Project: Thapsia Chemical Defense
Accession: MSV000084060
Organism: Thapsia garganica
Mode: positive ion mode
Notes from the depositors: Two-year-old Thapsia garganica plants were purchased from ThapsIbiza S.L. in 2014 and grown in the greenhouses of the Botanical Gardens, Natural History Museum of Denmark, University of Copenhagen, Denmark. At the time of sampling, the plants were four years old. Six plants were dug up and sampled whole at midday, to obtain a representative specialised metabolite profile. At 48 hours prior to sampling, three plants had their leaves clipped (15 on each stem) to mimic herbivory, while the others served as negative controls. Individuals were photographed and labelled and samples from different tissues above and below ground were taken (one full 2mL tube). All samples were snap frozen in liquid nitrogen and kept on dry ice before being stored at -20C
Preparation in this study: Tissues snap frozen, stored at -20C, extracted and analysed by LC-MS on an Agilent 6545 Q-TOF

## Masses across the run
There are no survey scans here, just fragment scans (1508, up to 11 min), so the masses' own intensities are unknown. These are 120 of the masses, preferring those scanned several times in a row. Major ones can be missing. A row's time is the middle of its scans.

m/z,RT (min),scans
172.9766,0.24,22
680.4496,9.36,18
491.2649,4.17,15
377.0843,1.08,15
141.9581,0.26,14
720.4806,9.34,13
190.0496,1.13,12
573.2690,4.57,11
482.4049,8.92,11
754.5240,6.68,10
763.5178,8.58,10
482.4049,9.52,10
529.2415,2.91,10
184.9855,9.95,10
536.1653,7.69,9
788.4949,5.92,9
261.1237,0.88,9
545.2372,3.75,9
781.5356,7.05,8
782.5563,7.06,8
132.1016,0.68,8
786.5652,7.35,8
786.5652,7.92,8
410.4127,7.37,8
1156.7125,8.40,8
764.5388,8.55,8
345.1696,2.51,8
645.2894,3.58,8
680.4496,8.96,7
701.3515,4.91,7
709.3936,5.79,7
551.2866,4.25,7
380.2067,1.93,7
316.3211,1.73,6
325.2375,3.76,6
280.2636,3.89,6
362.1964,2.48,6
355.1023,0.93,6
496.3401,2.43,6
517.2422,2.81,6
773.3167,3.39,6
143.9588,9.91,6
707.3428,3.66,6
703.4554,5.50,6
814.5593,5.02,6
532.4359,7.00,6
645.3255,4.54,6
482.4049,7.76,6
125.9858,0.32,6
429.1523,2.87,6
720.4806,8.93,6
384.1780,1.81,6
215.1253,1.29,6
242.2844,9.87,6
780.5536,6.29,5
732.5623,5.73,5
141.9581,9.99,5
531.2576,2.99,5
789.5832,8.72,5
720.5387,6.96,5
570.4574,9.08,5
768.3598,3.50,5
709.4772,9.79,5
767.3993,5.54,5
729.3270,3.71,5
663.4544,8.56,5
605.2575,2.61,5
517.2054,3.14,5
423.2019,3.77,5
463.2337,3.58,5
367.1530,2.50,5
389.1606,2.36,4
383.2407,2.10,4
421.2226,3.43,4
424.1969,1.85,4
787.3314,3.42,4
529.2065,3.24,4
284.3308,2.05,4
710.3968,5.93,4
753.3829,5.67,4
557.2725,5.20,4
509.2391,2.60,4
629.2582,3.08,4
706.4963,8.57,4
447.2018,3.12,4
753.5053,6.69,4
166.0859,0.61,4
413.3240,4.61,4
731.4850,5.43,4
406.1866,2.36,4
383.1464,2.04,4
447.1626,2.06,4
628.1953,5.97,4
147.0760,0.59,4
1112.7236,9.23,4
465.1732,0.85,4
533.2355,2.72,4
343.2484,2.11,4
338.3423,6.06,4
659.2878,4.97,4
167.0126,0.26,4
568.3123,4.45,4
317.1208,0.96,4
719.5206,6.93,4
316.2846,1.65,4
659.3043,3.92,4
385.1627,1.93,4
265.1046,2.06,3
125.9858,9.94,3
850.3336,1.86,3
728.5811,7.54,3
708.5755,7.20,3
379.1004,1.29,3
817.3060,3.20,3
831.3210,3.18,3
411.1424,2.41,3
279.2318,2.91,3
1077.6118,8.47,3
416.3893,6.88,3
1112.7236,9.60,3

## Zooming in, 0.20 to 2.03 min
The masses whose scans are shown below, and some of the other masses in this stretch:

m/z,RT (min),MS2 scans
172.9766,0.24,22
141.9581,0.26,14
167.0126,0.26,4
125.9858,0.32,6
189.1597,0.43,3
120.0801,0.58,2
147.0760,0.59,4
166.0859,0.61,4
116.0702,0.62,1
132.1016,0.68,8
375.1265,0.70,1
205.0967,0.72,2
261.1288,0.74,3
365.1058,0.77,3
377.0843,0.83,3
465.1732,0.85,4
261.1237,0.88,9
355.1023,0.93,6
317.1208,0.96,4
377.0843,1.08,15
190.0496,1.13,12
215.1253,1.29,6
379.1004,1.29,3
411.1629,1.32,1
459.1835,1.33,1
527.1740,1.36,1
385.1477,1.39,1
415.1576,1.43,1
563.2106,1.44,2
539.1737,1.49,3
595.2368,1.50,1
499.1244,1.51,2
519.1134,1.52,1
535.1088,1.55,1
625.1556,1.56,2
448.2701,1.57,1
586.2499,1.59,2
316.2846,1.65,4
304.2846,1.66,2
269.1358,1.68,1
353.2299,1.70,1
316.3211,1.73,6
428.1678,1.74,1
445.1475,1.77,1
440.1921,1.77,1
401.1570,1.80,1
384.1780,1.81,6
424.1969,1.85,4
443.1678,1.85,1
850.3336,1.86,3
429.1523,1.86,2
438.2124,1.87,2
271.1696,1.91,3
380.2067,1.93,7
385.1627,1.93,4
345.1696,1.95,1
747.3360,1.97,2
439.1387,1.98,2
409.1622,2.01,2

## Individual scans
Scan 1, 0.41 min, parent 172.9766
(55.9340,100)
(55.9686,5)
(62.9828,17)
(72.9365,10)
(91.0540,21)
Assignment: Likely inorganic or metal-containing ion.

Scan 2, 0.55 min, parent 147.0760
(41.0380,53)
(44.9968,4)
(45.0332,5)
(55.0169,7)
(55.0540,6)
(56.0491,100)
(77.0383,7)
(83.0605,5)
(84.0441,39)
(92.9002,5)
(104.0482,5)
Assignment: [M+H]+ of C5H10N2O3, probably Glutamine, NC(=O)CCC(N)C(=O)O. Likely class: Carboxylic acids and derivatives.
Fragment ions:
- m/z 41.0380 C3H5+ (C2H6N2O3 lost)
- m/z 44.9968 CHO2+ (C4H10N2O lost)
- m/z 45.0332 C2H5O+ (C3H6N2O2 lost)
- m/z 55.0169 C3H3O+ (C2H8N2O2 lost)
- m/z 55.0540 C4H7+ (CH4N2O3 lost)
- m/z 56.0491 C3H6N+ (C2H5NO3 lost)
- m/z 83.0605 C4H7N2+ (CH2O2 + H2O lost)
- m/z 84.0441 C4H6NO+ (CH5NO2 lost)
Chance of each structure for C5H10N2O3 [M+H]+:
- Glutamine, NC(=O)CCC(N)C(=O)O: 0.87
- other: 0.13

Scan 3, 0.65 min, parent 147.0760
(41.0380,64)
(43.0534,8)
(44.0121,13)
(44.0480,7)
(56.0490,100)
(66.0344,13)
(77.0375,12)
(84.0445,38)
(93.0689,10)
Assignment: [M+H]+ of C5H10N2O3, probably Glutamine, NC(=O)CCC(N)C(=O)O. Likely class: Carboxylic acids and derivatives.
Fragment ions:
- m/z 41.0380 C3H5+ (C2H6N2O3 lost)
- m/z 43.0534 C3H7+ (C2H4N2O3 lost)
- m/z 44.0121 CH2NO+ (C4H9NO2 lost)
- m/z 56.0490 C3H6N+ (C2H5NO3 lost)
- m/z 66.0344 C4H4N+
- m/z 84.0445 C4H6NO+ (CH5NO2 lost)
Chance of each structure for C5H10N2O3 [M+H]+:
- Glutamine, NC(=O)CCC(N)C(=O)O: 0.86
- other: 0.14

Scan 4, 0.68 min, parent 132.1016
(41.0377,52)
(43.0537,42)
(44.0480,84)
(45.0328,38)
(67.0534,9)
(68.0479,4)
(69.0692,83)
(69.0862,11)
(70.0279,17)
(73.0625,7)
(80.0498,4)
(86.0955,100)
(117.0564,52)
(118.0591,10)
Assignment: [M+H]+ of C6H13NO2; a weak lead is Isoleucine, CCC(C)C(N)C(=O)O or something close to it. Likely class: Carboxylic acids and derivatives.
Fragment ions:
- m/z 41.0377 C3H5+ (C3H9NO2 lost)
- m/z 43.0537 C3H7+ (C3H7NO2 lost)
- m/z 45.0328 C2H5O+ (C4H9NO lost)
- m/z 67.0534 C5H7+
- m/z 69.0692 C5H9+ (CH5NO2 lost)
- m/z 70.0279 C3H4NO+
- m/z 80.0498 C5H6N+
- m/z 86.0955 C5H12N+ (CH2O2 lost)

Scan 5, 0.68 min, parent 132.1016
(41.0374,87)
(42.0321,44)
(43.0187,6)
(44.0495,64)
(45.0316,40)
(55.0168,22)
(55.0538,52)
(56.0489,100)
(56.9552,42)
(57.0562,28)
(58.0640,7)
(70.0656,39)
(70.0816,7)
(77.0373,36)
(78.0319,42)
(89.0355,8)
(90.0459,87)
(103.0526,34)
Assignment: [M+H]+ of C6H13NO2; a weak lead is Isoleucine, CCC(C)C(N)C(=O)O or something close to it.
Fragment ions:
- m/z 41.0374 C3H5+ (C3H9NO2 lost)
- m/z 43.0187 C2H3O+ (C4H11NO lost)
- m/z 44.0495 C2H6N+ (C4H8O2 lost)
- m/z 55.0168 C3H3O+
- m/z 55.0538 C4H7+ (C2H7NO2 lost)
- m/z 56.0489 C3H6N+ (C3H8O2 lost)
- m/z 58.0640 C3H8N+ (C3H6O2 lost)
- m/z 70.0656 C4H8N+ (C2H6O2 lost)

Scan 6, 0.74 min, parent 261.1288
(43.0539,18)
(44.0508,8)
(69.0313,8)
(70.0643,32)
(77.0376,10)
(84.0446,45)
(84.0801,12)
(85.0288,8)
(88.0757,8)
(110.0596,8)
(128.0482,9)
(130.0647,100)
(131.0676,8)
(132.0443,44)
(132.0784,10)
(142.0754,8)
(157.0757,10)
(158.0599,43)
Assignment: Small ions: 88.0757 C4H10NO+, 85.0288 C4H5O2+, 84.0446 C4H6NO+, 43.0539 C3H7+. Possible markers: 84.0446 (glutamate or glutamine fragment). No formula scored well. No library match.

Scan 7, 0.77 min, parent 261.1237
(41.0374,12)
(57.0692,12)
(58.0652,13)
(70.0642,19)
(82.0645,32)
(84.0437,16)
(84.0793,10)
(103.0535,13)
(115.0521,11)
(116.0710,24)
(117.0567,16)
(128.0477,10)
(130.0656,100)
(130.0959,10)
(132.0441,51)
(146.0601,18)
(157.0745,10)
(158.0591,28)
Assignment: Ion C14H17N2O3+, likely [M+H]+ of C14H16N2O3; structure open.
Fragment ions:
- m/z 41.0374 C3H5+
- m/z 57.0692 C4H9+
- m/z 58.0652 C3H8N+
- m/z 70.0642 C4H8N+ (C10H9NO3 lost)
- m/z 82.0645 C5H8N+ (C9H9NO3 lost)
- m/z 84.0437 C4H6NO+ (C10H11NO2 lost)
- m/z 103.0535 C8H7+ (C6H10N2O3 lost)
- m/z 116.0710 C5H10NO2+ (C9H7NO lost)
- m/z 117.0567 C8H7N+•
- m/z 130.0656 C9H8N+ (C5H9NO3 lost)
- m/z 132.0441 C8H6NO+ (C6H11NO2 lost)
- m/z 146.0601 C9H8NO+ (C5H9NO2 lost)
- m/z 157.0745 C10H9N2+ (C4H8O3 lost)
- m/z 158.0591 C10H8NO+ (C4H9NO2 lost)

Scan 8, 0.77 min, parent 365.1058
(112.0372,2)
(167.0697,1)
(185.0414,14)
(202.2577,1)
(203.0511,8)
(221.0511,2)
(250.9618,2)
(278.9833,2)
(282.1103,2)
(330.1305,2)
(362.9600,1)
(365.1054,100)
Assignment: Ion C12H22NaO11+, likely [M+Na]+ of C12H22O11; structure open.
Fragment ions:
- m/z 167.0697 C9H11O3+
- m/z 185.0414 C6H10NaO5+ (C6H12O6 lost)
- m/z 203.0511 C6H12NaO6+ (C6H10O5 lost)
- m/z 365.1054 C12H22NaO11+ precursor

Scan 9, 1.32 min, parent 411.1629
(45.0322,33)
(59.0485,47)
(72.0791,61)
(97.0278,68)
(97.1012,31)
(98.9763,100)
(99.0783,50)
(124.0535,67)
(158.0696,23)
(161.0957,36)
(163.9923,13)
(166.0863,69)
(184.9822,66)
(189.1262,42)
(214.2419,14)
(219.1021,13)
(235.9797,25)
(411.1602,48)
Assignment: Best ion formula, uncertain: C18H28NaO9+. This ion alone may not settle the call. Much of the strong signal is not assigned to this ion.

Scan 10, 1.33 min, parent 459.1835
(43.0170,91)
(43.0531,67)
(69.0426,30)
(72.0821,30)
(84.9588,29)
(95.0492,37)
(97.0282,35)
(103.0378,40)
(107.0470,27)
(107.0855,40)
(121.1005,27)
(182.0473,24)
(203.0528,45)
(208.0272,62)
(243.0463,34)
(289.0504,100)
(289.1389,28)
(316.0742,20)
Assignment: Ion C19H32NaO11+, likely [M+Na]+ of C19H32O11; structure open. This scan alone may not settle the call.
Fragment ions:
- m/z 43.0170 C2H3O+
- m/z 43.0531 C3H7+
- m/z 95.0492 C6H7O+
- m/z 97.0282 C5H5O2+
- m/z 103.0378 C4H7O3+
- m/z 107.0470 C5H8NaO+
- m/z 107.0855 C8H11+
- m/z 121.1005 C9H13+
- m/z 203.0528 C6H12NaO6+
- m/z 243.0463 C8H12NaO7+
- m/z 289.0504 C9H14NaO9+ (C10H18O2 lost)
- m/z 289.1389 C15H22NaO4+ (C4H10O7 lost)

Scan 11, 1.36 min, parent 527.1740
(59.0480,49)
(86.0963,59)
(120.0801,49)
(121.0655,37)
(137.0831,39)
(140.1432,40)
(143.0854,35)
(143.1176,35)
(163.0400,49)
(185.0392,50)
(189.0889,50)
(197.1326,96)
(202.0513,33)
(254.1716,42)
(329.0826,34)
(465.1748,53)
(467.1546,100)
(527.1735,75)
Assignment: Small ions: 143.0854 C11H11+, 140.1432 C9H18N+, 121.0655 C8H9O+, 120.0801 C8H10N+, 86.0963 C5H12N+, 59.0480 C3H7O+. Possible markers: 120.0801 (phenylalanine immonium), 86.0963 (leucine or isoleucine immonium). No formula scored well. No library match.

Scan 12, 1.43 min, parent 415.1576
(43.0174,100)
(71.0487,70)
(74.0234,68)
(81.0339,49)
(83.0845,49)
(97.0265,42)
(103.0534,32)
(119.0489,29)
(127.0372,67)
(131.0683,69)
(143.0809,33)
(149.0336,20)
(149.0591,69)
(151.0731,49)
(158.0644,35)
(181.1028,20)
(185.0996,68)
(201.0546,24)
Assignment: Small ions: 143.0809 C6H11N2O2+, 103.0534 C8H7+, 83.0845 C6H11+, 81.0339 C5H5O+, 74.0234 C2H4NO2+, 43.0174 C2H3O+. Candidate ion formulas, none certain: C15H23N6O8+ 0.09. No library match.

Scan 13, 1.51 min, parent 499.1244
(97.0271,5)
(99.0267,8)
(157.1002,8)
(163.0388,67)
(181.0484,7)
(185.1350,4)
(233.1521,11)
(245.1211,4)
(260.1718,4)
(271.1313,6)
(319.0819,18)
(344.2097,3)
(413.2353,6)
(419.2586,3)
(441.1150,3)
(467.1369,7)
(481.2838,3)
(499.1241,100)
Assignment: Best ion formula, uncertain: C25H23O11+.
Fragment ions:
- m/z 97.0271 C5H5O2+
- m/z 157.1002 C12H13+
- m/z 163.0388 C9H7O3+
- m/z 181.0484 C9H9O4+
- m/z 271.1313 C17H19O3+
- m/z 319.0819 C16H15O7+ (C9H8O4 lost)
- m/z 441.1150 C23H21O9+ (C2H2O2 lost)
- m/z 499.1241 C25H23O11+ precursor

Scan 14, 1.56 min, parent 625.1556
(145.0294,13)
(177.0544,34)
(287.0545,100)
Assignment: [M+H]+ of C31H28O14; a weak lead is COc1cc(C=CC(=O)OCC2OC(Oc3cc(O)c4c(=O)cc(-c5ccc(O)c(O)c5)oc4c3)C(O)C(O)C2O)ccc1O or something close to it. Likely class: Flavonoids.
Fragment ions:
- m/z 177.0544 C10H9O3+
- m/z 287.0545 C15H11O6+
Chance of each structure for C31H28O14 [M+H]+:
- COc1cc(C=CC(=O)OCC2OC(Oc3cc(O)c4c(=O)cc(-c5ccc(O)c(O)c5)oc4c3)C(O)C(O)C2O)ccc1O: 0.11
- other: 0.89

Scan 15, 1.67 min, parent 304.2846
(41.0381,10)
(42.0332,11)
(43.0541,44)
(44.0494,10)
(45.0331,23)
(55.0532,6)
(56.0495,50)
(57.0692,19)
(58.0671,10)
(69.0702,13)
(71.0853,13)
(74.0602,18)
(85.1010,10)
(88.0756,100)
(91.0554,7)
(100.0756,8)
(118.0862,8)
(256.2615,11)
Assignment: Ion formula C17H38NO3+; adduct and structure open. Likely class: Organonitrogen compounds.
Fragment ions:
- m/z 41.0381 C3H5+
- m/z 42.0332 C2H4N+
- m/z 43.0541 C3H7+
- m/z 44.0494 C2H6N+
- m/z 45.0331 C2H5O+
- m/z 55.0532 C4H7+
- m/z 56.0495 C3H6N+
- m/z 57.0692 C4H9+
- m/z 69.0702 C5H9+
- m/z 71.0853 C5H11+
- m/z 74.0602 C3H8NO+
- m/z 85.1010 C6H13+
- m/z 88.0756 C4H10NO+
- m/z 100.0756 C5H10NO+
- m/z 118.0862 C5H12NO2+ (C12H26O lost)
- m/z 256.2615 C16H34NO+ (CH4O2 lost)
Chance of each structure:
- dodecyl-bis(2-hydroxyethyl)-(hydroxymethyl)azanium, CCCCCCCCCCCC[N+](CO)(CCO)CCO as [M]+: 0.18
- N,N-bis(2-hydroxyethyl)tridecan-1-amine oxide, CCCCCCCCCCCCC[N+]([O-])(CCO)CCO as [M+H]+: 0.05
- CCCCCCCCCCCCO[N+](C)(CCO)CCO as [M]+ (in silico): 0.04
- other: 0.73

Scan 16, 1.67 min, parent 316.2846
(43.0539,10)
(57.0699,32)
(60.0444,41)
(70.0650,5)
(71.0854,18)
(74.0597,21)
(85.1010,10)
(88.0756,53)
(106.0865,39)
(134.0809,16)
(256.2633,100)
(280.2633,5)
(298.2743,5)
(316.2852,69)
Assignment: Ion formula C18H38NO3+; adduct and structure open.
Fragment ions:
- m/z 43.0539 C3H7+
- m/z 57.0699 C4H9+
- m/z 60.0444 C2H6NO+
- m/z 70.0650 C4H8N+
- m/z 71.0854 C5H11+
- m/z 74.0597 C3H8NO+
- m/z 85.1010 C6H13+
- m/z 88.0756 C4H10NO+
- m/z 106.0865 C4H12NO2+
- m/z 134.0809 C5H12NO3+ (C13H26 lost)
- m/z 256.2633 C16H34NO+ (C2H4O2 lost)
- m/z 280.2633 C18H34NO+ (2 H2O lost)
- m/z 298.2743 C18H36NO2+ (H2O lost)
- m/z 316.2852 C18H38NO3+ precursor
Chance of each structure for C18H37NO3 [M+H]+:
- N,N-bis(2-hydroxyethyl)tetradecanamide, CCCCCCCCCCCCCC(=O)N(CCO)CCO: 0.24
- other: 0.76

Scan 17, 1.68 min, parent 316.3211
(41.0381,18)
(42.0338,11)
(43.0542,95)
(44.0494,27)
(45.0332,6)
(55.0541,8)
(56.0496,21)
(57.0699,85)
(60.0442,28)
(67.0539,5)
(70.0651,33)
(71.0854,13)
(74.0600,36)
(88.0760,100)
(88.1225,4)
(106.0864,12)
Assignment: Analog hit: 2,2'-(Tetradecylimino)diethanol | CCCCCCCCCCCCCCN(CCO)CCO | [M+H]+ | delta +14.0157 | +CH2. (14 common, 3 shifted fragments) Formula C19H41NO2, [M+H]+. Likely change: one more CH2 (methylated form or homolog). The scaffold is a hypothesis.
Fragment ions:
- m/z 41.0381 C3H5+
- m/z 42.0338 C2H4N+
- m/z 43.0542 C3H7+
- m/z 44.0494 C2H6N+
- m/z 45.0332 C2H5O+
- m/z 55.0541 C4H7+
- m/z 56.0496 C3H6N+
- m/z 57.0699 C4H9+
- m/z 60.0442 C2H6NO+
- m/z 70.0651 C4H8N+
- m/z 71.0854 C5H11+
- m/z 74.0600 C3H8NO+
- m/z 88.0760 C4H10NO+
- m/z 106.0864 C4H12NO2+

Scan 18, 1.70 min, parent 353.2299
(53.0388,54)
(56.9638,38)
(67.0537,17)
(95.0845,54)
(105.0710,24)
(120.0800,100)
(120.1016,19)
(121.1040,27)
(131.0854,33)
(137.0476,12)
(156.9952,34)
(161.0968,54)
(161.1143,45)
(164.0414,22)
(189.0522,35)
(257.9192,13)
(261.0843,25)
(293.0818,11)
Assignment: Small ions: 131.0854 C10H11+, 120.1016 C5H14NO2+, 120.0800 C8H10N+, 67.0537 C5H7+, 53.0388 C4H5+. Possible markers: 120.0800 (phenylalanine immonium). No formula scored well. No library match.

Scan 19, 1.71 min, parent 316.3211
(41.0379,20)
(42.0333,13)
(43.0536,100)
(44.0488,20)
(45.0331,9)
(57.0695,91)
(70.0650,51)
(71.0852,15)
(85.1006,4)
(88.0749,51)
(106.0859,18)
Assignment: Ion C19H42NO2+, likely [M+H]+ of C19H41NO2; structure open. Likely class: Organonitrogen compounds.
Fragment ions:
- m/z 41.0379 C3H5+
- m/z 42.0333 C2H4N+
- m/z 43.0536 C3H7+
- m/z 44.0488 C2H6N+
- m/z 45.0331 C2H5O+
- m/z 57.0695 C4H9+
- m/z 70.0650 C4H8N+
- m/z 71.0852 C5H11+
- m/z 85.1006 C6H13+
- m/z 88.0749 C4H10NO+
- m/z 106.0859 C4H12NO2+
Chance of each structure for C19H41NO2 [M+H]+:
- 2-[2-hydroxyethyl(pentadecyl)amino]ethanol, CCCCCCCCCCCCCCCN(CCO)CCO: 0.44
- 2-[2-hydroxyethyl(13-methyltetradecyl)amino]ethanol, CC(C)CCCCCCCCCCCCN(CCO)CCO: 0.04
- other: 0.52

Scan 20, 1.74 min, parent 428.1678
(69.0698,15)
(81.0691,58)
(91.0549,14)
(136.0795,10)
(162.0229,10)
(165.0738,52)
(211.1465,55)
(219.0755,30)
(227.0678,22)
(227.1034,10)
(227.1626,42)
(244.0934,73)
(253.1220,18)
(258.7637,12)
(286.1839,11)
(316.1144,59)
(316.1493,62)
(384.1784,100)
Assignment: Losses from the precursor: CO2 to 384.1784. Small ions: 91.0549 C7H7+, 81.0691 C6H9+, 69.0698 C5H9+. No formula scored well. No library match.

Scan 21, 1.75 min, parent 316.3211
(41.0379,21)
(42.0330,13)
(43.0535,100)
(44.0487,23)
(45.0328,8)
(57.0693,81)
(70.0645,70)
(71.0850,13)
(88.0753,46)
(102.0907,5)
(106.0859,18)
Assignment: Ion C19H42NO2+, likely [M+H]+ of C19H41NO2; structure open. Likely class: Organonitrogen compounds.
Fragment ions:
- m/z 41.0379 C3H5+
- m/z 42.0330 C2H4N+
- m/z 43.0535 C3H7+
- m/z 44.0487 C2H6N+
- m/z 45.0328 C2H5O+
- m/z 57.0693 C4H9+
- m/z 70.0645 C4H8N+
- m/z 71.0850 C5H11+
- m/z 88.0753 C4H10NO+
- m/z 102.0907 C5H12NO+
- m/z 106.0859 C4H12NO2+
Chance of each structure for C19H41NO2 [M+H]+:
- 2-[2-hydroxyethyl(pentadecyl)amino]ethanol, CCCCCCCCCCCCCCCN(CCO)CCO: 0.44
- 2-[2-hydroxyethyl(13-methyltetradecyl)amino]ethanol, CC(C)CCCCCCCCCCCCN(CCO)CCO: 0.04
- other: 0.52

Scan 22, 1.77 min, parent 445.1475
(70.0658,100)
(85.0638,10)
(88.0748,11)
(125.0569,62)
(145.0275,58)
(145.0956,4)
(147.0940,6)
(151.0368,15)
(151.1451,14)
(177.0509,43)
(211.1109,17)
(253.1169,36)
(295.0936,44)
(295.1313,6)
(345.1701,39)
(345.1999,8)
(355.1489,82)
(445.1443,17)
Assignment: Small ions: 88.0748 C4H10NO+, 70.0658 C4H8N+. Possible markers: 70.0658 (proline immonium). No formula scored well. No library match.

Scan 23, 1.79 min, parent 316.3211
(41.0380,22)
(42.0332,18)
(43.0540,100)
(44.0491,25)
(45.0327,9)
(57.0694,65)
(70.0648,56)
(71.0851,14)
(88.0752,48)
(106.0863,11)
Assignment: Ion C19H42NO2+, likely [M+H]+ of C19H41NO2; structure open. Likely class: Organonitrogen compounds.
Fragment ions:
- m/z 41.0380 C3H5+
- m/z 42.0332 C2H4N+
- m/z 43.0540 C3H7+
- m/z 44.0491 C2H6N+
- m/z 45.0327 C2H5O+
- m/z 57.0694 C4H9+
- m/z 70.0648 C4H8N+
- m/z 71.0851 C5H11+
- m/z 88.0752 C4H10NO+
- m/z 106.0863 C4H12NO2+
Chance of each structure for C19H41NO2 [M+H]+:
- 2-[2-hydroxyethyl(pentadecyl)amino]ethanol, CCCCCCCCCCCCCCCN(CCO)CCO: 0.44
- 2-[2-hydroxyethyl(13-methyltetradecyl)amino]ethanol, CC(C)CCCCCCCCCCCCN(CCO)CCO: 0.04
- other: 0.52

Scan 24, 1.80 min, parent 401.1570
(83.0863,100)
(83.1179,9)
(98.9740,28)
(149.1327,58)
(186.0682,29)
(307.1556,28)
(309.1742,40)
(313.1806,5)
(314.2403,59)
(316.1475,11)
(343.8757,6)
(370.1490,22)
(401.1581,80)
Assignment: Small ions: 149.1327 C11H17+, 83.0863 C6H11+. No formula scored well. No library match.

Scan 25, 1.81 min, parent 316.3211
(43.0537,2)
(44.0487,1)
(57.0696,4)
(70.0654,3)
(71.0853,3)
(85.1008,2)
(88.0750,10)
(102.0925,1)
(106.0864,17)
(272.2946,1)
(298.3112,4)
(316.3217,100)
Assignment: Ion formula C19H42NO2+; adduct and structure open.
Fragment ions:
- m/z 43.0537 C3H7+
- m/z 57.0696 C4H9+
- m/z 71.0853 C5H11+
- m/z 85.1008 C6H13+
- m/z 272.2946 C17H38NO+ (C2H4O lost)
- m/z 298.3112 C19H40NO+ (H2O lost)
- m/z 316.3217 C19H42NO2+ precursor

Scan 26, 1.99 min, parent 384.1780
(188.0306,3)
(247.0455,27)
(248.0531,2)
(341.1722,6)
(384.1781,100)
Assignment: Ion C20H27NNaO5+, likely [M+Na]+ of C20H27NO5; structure open.
Fragment ions:
- m/z 188.0306 C8H7NNaO3+ (C12H20O2 lost)
- m/z 341.1722 C19H26NaO4+ (HNCO lost)
- m/z 384.1781 C20H27NNaO5+ precursor

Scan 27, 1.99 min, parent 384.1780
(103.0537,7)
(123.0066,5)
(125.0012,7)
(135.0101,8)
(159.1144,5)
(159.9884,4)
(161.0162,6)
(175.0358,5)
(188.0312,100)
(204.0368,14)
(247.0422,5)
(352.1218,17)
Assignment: Best ion formula, uncertain: C20H27NNaO5+. This ion alone may not settle the call.
Fragment ions:
- m/z 103.0537 C8H7+
- m/z 175.0358 C8H8NaO3+
- m/z 188.0312 C8H7NNaO3+ (C12H20O2 lost)

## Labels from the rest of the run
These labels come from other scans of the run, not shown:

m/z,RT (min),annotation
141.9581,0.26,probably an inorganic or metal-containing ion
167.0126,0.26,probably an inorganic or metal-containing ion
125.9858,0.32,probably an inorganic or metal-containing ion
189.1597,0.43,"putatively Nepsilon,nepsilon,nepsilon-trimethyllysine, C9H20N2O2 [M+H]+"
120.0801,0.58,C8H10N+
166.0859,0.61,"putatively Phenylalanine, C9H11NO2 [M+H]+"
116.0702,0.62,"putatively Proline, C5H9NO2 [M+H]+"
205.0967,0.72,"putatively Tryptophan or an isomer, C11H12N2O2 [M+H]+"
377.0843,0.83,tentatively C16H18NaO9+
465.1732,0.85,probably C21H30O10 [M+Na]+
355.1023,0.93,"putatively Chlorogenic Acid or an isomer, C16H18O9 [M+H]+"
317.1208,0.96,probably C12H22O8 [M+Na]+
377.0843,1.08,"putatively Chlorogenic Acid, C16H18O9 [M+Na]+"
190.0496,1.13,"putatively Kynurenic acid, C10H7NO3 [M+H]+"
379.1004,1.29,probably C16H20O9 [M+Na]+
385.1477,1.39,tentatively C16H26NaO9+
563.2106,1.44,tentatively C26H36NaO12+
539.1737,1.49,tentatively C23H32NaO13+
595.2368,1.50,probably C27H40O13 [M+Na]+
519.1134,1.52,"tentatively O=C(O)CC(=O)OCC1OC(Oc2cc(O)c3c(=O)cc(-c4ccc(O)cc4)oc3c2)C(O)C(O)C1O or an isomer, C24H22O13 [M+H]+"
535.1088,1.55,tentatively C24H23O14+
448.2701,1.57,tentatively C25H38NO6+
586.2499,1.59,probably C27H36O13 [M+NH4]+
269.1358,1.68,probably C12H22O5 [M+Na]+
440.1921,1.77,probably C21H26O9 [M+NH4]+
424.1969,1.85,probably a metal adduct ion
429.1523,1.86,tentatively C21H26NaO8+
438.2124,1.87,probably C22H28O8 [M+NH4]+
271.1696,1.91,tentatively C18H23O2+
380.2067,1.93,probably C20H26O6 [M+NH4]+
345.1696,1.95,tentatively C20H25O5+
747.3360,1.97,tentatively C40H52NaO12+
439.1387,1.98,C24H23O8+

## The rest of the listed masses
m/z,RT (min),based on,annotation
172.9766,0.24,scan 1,probably an inorganic or metal-containing ion
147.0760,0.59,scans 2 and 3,"likely Glutamine, C5H10N2O3 [M+H]+"
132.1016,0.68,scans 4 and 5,"tentatively Isoleucine or an isomer, C6H13NO2 [M+H]+"
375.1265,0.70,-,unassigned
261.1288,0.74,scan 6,unassigned
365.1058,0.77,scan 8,probably C12H22O11 [M+Na]+
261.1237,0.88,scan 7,probably C14H16N2O3 [M+H]+
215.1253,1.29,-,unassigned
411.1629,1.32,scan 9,tentatively C18H28NaO9+ (the spectrum may be mixed)
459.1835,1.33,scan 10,probably C19H32O11 [M+Na]+
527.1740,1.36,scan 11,unassigned
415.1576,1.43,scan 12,unassigned
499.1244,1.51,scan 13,tentatively C25H23O11+
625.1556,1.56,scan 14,"tentatively COc1cc(C=CC(=O)OCC2OC(Oc3cc(O)c4c(=O)cc(-c5ccc(O)c(O)c5)oc4c3)C(O)C(O)C2O)ccc1O or an isomer, C31H28O14 [M+H]+"
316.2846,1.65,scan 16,C18H38NO3+
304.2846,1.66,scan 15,C17H38NO3+
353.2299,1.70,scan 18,unassigned
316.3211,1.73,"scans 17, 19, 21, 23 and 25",probably C19H41NO2 [M+H]+
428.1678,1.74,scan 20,unassigned
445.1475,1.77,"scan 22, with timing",probably [M+Na]+ of the molecule that gives 440.1921 (C21H26O9)
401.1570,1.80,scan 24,unassigned
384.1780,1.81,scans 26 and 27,probably C20H27NO5 [M+Na]+
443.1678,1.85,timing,probably [M+Na]+ of the molecule that gives 438.2124 (C22H28O8)
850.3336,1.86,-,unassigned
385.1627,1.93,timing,probably [M+Na]+ of the molecule that gives 380.2067 (C20H26O6)
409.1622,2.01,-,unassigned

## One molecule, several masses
- At 1.77 min, 2 masses probably come from one molecule, C21H26O9: 440.1921 [M+NH4]+ and 445.1475 [M+Na]+.
- At 1.87 min, 2 masses probably come from one molecule, C22H28O8: 438.2124 [M+NH4]+ and 443.1678 [M+Na]+.
- At 1.93 min, 2 masses probably come from one molecule, C20H26O6: 380.2067 [M+NH4]+ and 385.1627 [M+Na]+.